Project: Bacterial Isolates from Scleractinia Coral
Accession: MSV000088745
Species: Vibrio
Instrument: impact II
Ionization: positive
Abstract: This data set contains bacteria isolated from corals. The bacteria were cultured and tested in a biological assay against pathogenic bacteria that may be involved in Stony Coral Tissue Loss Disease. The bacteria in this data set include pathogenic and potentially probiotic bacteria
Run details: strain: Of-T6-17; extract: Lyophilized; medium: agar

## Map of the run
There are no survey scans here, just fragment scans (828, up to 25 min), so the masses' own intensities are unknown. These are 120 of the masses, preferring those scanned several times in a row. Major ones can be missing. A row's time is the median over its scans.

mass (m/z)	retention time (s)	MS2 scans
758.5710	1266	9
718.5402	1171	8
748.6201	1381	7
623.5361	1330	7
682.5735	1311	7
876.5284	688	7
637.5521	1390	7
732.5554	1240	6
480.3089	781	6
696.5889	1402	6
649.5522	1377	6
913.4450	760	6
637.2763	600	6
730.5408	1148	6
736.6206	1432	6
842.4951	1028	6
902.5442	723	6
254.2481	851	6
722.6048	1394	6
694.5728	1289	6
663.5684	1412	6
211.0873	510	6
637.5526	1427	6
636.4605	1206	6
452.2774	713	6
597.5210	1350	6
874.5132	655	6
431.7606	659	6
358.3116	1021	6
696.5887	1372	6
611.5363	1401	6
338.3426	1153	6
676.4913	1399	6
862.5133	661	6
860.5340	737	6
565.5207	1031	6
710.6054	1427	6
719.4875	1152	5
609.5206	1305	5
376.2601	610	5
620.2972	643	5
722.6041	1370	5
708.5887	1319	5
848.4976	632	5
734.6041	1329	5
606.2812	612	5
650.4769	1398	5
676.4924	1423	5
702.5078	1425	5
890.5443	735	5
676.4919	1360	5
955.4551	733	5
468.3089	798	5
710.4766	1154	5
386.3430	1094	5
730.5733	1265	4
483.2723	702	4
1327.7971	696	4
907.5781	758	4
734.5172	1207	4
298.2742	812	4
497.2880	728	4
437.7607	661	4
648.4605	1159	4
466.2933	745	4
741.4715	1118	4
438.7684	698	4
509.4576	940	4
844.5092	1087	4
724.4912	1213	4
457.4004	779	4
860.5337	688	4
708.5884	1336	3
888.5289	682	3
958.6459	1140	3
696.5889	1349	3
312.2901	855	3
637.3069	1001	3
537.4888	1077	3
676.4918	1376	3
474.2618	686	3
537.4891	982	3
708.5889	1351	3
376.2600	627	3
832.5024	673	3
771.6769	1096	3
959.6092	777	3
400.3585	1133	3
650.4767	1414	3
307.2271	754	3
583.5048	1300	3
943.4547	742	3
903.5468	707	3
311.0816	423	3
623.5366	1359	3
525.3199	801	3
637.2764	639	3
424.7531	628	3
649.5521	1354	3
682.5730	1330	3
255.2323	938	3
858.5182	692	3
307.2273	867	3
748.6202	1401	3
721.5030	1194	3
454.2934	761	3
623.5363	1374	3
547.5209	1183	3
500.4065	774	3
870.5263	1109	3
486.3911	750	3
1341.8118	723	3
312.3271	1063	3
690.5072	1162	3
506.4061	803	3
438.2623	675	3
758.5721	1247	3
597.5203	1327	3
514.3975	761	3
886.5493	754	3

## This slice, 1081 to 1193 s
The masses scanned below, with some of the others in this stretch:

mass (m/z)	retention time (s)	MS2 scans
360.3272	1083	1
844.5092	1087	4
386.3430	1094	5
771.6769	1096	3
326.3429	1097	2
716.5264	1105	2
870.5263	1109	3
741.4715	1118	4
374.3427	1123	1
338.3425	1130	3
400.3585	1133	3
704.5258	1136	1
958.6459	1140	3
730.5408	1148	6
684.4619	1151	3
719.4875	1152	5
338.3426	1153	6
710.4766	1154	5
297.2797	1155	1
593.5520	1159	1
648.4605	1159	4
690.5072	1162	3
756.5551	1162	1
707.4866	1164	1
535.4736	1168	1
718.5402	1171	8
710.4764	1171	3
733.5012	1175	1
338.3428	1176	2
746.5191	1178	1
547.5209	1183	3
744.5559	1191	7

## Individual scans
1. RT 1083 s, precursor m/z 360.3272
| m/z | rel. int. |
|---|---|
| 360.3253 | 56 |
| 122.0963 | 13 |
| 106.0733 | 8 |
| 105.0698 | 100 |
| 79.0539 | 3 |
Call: [M+H]+ of C24H41NO; probably C16 0 N-Acyl 2-phenylethylamine, CCCCCCCCCCCCCCCC(=O)NCCc1ccccc1 or a near isomer. Class: Fatty Acyls.
Peak formulas, by exact mass: 105.0698: C8H9+; 122.0963: C8H12N+; 360.3253: precursor

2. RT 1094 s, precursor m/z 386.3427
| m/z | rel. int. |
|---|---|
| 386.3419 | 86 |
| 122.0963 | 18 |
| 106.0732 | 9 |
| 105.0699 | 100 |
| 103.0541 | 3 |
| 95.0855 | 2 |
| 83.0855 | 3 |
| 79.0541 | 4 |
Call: The ion is C26H44NO+.
Peak formulas, by exact mass: 105.0699: C8H9+; 122.0963: C8H12N+; 386.3419: precursor

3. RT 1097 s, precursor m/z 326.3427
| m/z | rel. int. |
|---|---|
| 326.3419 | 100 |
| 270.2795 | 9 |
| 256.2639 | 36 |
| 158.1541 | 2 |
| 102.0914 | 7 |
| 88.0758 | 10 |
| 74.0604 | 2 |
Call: C21H44NO+; most likely C21H43NO as [M+H]+. No structure assigned. Class: Fatty Acyls.
Possible structures for C21H43NO [M+H]+ (probability): N-(3-methylbutyl)hexadecanamide, CCCCCCCCCCCCCCCC(=O)NCCC(C)C (0.23); amylamine-C16:0, CCCCCCCCCCCCCCCC(=O)NCCCCC (0.09); CCCCCCCCCCCCCCCC(=O)NCC(C)CC (in silico) (0.04); something else (0.64)
Peak formulas, by exact mass: 74.0604: C3H8NO+; 88.0758: C4H10NO+; 102.0914: C5H12NO+; 158.1541: C9H20NO+ loss of C12H24; 256.2639: C16H34NO+ loss of C5H10; 270.2795: C17H36NO+ loss of C4H8; 326.3419: precursor

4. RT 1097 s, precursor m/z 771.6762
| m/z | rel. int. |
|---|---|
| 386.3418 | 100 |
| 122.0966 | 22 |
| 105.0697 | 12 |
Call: The ion is C52H87N2O2+.
Peak formulas, by exact mass: 105.0697: C8H9+; 122.0966: C8H12N+; 386.3418: C26H44NO+

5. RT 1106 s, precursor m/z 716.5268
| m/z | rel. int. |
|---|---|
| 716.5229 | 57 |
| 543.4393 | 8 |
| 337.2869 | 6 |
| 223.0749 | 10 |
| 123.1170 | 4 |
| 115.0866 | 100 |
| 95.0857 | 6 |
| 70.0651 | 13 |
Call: Best ion formula, uncertain: C39H75NO8P+. A better scan would help confirm this. Much of the strong signal is not assigned to this ion.

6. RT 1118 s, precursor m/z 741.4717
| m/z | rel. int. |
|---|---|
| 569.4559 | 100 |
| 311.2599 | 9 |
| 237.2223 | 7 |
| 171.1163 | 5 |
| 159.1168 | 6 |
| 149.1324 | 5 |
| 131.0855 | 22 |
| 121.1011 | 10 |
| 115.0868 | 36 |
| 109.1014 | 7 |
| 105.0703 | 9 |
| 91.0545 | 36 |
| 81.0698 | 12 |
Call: C40H70O10P+; most likely C40H69O10P as [M+H]+. No structure assigned. Class: Glycerophospholipids.
Peak formulas, by exact mass: 81.0698: C6H9+; 91.0545: C7H7+; 105.0703: C8H9+; 109.1014: C8H13+; 121.1011: C9H13+; 131.0855: C10H11+; 149.1324: C11H17+; 159.1168: C12H15+; 171.1163: C13H15+

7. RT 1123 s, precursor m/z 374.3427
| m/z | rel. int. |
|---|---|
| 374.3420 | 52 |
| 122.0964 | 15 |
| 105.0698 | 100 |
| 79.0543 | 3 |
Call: C25H44NO+; most likely C25H43NO as [M+H]+. No structure assigned.
Peak formulas, by exact mass: 105.0698: C8H9+; 122.0964: C8H12N+; 374.3420: precursor

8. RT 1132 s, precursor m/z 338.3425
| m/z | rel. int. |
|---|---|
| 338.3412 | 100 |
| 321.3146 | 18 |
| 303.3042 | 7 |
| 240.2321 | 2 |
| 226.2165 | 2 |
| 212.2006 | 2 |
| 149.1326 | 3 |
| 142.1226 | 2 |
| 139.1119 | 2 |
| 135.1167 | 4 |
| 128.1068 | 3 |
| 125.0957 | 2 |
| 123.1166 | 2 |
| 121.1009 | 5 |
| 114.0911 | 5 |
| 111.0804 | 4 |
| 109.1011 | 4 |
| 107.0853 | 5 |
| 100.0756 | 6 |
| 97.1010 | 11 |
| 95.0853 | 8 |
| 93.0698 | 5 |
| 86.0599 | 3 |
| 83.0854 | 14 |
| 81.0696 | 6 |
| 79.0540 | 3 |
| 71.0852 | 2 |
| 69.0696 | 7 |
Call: C22H44NO+; most likely C22H43NO as [M+H]+. No structure assigned. Class: Fatty Acyls.
Peak formulas, by exact mass: 69.0696: C5H9+; 71.0852: C5H11+; 79.0540: C6H7+; 81.0696: C6H9+; 83.0854: C6H11+; 86.0599: C4H8NO+; 93.0698: C7H9+; 95.0853: C7H11+; 97.1010: C7H13+; 100.0756: C5H10NO+; 107.0853: C8H11+; 109.1011: C8H13+; 111.0804: C7H11O+; 114.0911: C6H12NO+; 121.1009: C9H13+; 123.1166: C9H15+; 125.0957: C8H13O+; 128.1068: C7H14NO+; 135.1167: C10H15+; 139.1119: C9H15O+ loss of C13H29N; 142.1226: C8H16NO+ loss of C14H28; 149.1326: C11H17+; 212.2006: C13H26NO+ loss of C9H18; 226.2165: C14H28NO+ loss of C8H16; 240.2321: C15H30NO+ loss of C7H14; 303.3042: C22H39+ loss of H2O + NH3; 321.3146: C22H41O+ loss of NH3; 338.3412: precursor

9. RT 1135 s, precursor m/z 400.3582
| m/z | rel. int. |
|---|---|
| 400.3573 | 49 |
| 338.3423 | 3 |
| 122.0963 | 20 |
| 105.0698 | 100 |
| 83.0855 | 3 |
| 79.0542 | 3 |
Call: C27H46NO+; most likely C27H45NO as [M+H]+. No structure assigned.
Peak formulas, by exact mass: 105.0698: C8H9+; 122.0963: C8H12N+; 400.3573: precursor

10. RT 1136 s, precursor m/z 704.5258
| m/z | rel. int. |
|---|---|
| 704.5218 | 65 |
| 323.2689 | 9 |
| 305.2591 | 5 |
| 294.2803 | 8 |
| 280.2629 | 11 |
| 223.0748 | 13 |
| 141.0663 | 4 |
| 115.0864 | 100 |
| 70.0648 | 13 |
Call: The ion is C38H75NO8P+. A better scan would help confirm this.

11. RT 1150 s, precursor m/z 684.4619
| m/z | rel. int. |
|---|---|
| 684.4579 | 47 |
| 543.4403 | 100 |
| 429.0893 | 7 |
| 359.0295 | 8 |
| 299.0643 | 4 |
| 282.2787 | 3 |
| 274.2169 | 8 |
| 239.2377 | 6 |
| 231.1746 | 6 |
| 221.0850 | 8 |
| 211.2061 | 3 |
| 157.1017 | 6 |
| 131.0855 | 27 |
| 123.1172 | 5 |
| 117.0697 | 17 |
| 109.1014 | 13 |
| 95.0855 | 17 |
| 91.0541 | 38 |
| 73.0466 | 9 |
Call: PE 32:4, C37H66NO8P, [M+H]+; phosphatidylethanolamine by its class-specific fragments. Sum composition; the individual chains are not resolved.
Peak formulas, by exact mass: 91.0541: C7H7+; 95.0855: C7H11+; 109.1014: C8H13+; 117.0697: C9H9+; 123.1172: C9H15+; 131.0855: C10H11+; 157.1017: C12H13+; 231.1746: C16H23O+; 239.2377: C16H31O+; 274.2169: C18H28NO+; 543.4403: C35H59O4+ loss of C2H8NO4P; 684.4579: precursor

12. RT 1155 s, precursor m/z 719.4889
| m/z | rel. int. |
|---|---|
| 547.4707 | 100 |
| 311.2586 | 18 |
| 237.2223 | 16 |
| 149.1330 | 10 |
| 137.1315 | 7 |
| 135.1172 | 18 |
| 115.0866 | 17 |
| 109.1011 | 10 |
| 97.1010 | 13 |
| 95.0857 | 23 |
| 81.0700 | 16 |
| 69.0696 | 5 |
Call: Best ion formula, uncertain: C38H72O10P+.
Peak formulas, by exact mass: 69.0696: C5H9+; 81.0700: C6H9+; 95.0857: C7H11+; 97.1010: C7H13+; 109.1011: C8H13+; 135.1172: C10H15+; 137.1315: C10H17+; 149.1330: C11H17+; 311.2586: C19H35O3+; 547.4707: C35H63O4+ loss of C3H9O6P

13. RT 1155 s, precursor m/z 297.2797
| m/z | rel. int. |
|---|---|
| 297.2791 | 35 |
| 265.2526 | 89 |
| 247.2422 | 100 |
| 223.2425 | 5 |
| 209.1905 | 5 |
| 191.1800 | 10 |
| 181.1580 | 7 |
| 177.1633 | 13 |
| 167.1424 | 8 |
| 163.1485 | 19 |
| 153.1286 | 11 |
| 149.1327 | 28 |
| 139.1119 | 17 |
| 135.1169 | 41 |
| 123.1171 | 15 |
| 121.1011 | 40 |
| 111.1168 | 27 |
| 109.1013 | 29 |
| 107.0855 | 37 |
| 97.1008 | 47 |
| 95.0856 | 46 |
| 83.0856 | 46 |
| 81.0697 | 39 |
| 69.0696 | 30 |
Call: The ion is C19H37O2+. Class: Fatty Acyls.
Peak formulas, by exact mass: 69.0696: C5H9+; 81.0697: C6H9+; 83.0856: C6H11+; 95.0856: C7H11+; 97.1008: C7H13+; 107.0855: C8H11+; 109.1013: C8H13+ loss of C11H24O2; 111.1168: C8H15+ loss of C11H22O2; 121.1011: C9H13+; 123.1171: C9H15+ loss of C10H22O2; 135.1169: C10H15+; 139.1119: C9H15O+ loss of C10H22O; 149.1327: C11H17+; 163.1485: C12H19+; 167.1424: C11H19O+ loss of C8H18O; 181.1580: C12H21O+ loss of C7H16O; 209.1905: C14H25O+ loss of C5H12O; 223.2425: C16H31+ loss of C3H6O2; 247.2422: C18H31+; 265.2526: C18H33O+ loss of CH4O; 297.2791: precursor

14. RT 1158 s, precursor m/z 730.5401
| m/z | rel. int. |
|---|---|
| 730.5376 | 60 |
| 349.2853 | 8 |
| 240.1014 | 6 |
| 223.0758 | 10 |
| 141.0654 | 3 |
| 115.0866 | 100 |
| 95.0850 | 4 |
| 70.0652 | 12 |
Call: The ion is C40H77NO8P+. A better scan would help confirm this. Much of the strong signal is not assigned to this ion.

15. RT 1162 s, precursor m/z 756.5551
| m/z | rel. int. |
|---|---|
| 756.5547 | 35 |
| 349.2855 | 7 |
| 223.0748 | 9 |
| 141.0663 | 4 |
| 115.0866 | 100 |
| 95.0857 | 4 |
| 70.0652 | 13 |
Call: Best ion formula, uncertain: C48H71N5NaO+. A better scan would help confirm this.
Peak formulas, by exact mass: 70.0652: C4H8N+; 115.0866: C5H11N2O+; 756.5547: precursor

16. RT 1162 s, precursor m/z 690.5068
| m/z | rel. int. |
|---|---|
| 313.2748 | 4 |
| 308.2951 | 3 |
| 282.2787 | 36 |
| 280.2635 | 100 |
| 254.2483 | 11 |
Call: The ion is C37H73NO8P+. Class: Glycerophospholipids.
Peak formulas, by exact mass: 254.2483: C16H32NO+; 280.2635: C18H34NO+; 282.2787: C18H36NO+; 313.2748: C19H37O3+

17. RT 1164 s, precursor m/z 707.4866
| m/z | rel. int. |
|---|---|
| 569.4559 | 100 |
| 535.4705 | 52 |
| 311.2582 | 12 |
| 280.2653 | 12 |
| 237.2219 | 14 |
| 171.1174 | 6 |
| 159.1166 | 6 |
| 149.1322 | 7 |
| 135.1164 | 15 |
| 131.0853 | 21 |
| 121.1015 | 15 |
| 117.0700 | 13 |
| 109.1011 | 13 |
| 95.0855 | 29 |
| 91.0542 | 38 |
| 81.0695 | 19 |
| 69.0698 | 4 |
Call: C37H72O10P+; most likely C37H71O10P as [M+H]+. No structure assigned. Class: Glycerophospholipids.
Peak formulas, by exact mass: 69.0698: C5H9+; 81.0695: C6H9+; 91.0542: C7H7+; 95.0855: C7H11+; 109.1011: C8H13+; 117.0700: C9H9+; 121.1015: C9H13+; 131.0853: C10H11+; 135.1164: C10H15+; 149.1322: C11H17+; 159.1166: C12H15+; 171.1174: C13H15+; 237.2219: C16H29O+; 311.2582: C19H35O3+; 535.4705: C34H63O4+ loss of C3H9O6P; 569.4559: C30H66O7P+ loss of C7H6O3

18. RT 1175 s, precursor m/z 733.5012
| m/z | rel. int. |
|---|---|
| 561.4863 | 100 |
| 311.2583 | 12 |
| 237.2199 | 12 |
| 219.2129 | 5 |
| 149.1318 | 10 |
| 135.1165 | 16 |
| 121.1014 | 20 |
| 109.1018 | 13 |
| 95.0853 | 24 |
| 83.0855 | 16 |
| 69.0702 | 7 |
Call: Best ion formula, uncertain: C39H74O10P+.
Peak formulas, by exact mass: 69.0702: C5H9+; 83.0855: C6H11+; 95.0853: C7H11+; 109.1018: C8H13+; 121.1014: C9H13+; 135.1165: C10H15+; 149.1318: C11H17+; 311.2583: C19H35O3+; 561.4863: C36H65O4+ loss of C3H9O6P

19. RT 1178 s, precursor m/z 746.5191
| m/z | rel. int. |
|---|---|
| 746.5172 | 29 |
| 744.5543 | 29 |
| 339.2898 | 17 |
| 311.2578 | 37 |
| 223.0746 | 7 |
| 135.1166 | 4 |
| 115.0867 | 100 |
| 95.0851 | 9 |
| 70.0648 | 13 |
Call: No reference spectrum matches. Formula: undetermined. By mass alone: 115.0867 C5H11N2O+, 95.0851 C7H11+, 70.0648 C4H8N+.

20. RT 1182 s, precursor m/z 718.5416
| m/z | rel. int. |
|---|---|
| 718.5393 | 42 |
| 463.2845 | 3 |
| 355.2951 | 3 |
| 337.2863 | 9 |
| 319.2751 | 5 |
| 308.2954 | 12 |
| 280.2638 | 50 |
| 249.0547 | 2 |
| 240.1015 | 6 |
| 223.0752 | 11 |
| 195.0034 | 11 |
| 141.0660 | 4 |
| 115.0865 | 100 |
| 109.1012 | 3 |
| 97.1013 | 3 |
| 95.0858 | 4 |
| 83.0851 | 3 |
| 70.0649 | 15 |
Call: Best ion formula, uncertain: C39H77NO8P+. A better scan would help confirm this.

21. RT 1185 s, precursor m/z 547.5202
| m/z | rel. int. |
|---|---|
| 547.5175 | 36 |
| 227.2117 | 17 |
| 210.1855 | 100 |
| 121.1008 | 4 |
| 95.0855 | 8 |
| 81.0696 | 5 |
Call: Precursor ion composition C35H67N2O2+; no structure assigned.
Peak formulas, by exact mass: 81.0696: C6H9+; 95.0855: C7H11+; 210.1855: C13H24NO+; 227.2117: C13H27N2O+; 547.5175: precursor

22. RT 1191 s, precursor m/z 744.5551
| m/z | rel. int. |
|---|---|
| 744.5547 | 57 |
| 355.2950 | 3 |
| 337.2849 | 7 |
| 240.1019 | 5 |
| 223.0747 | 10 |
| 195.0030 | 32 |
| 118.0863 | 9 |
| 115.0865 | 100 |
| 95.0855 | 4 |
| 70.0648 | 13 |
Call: Best ion formula, uncertain: C47H71N5NaO+. A better scan would help confirm this.
Peak formulas, by exact mass: 70.0648: C4H8N+; 115.0865: C5H11N2O+; 223.0747: C13H9N3O+•; 744.5547: precursor

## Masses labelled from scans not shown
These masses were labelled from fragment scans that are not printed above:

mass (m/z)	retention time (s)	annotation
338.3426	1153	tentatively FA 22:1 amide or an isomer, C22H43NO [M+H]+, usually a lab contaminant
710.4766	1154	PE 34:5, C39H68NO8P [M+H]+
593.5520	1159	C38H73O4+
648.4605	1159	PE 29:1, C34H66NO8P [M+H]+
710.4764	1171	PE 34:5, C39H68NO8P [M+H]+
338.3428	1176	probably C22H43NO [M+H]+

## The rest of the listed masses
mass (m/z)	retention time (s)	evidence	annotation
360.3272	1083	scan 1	likely C16 0 N-Acyl 2-phenylethylamine or an isomer, C24H41NO [M+H]+
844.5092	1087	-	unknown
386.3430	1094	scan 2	C26H44NO+
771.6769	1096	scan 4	C52H87N2O2+
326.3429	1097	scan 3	probably C21H43NO [M+H]+
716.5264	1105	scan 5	tentatively C39H75NO8P+ (the spectrum may be mixed)
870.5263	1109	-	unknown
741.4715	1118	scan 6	probably C40H69O10P [M+H]+
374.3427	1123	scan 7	probably C25H43NO [M+H]+
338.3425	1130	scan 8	probably C22H43NO [M+H]+
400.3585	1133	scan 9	probably C27H45NO [M+H]+
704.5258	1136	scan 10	probably C38H75NO8P+
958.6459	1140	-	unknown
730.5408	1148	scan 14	probably C40H77NO8P+ (the spectrum may be mixed)
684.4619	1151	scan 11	PE 32:4, C37H66NO8P [M+H]+
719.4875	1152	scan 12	tentatively C38H72O10P+
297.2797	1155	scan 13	C19H37O2+
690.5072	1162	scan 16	C37H73NO8P+
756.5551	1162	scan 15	tentatively C48H71N5NaO+
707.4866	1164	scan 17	probably C37H71O10P [M+H]+
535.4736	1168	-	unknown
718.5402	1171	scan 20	tentatively C39H77NO8P+
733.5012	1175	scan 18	tentatively C39H74O10P+
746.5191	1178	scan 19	unknown
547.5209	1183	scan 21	C35H67N2O2+
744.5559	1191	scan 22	tentatively C47H71N5NaO+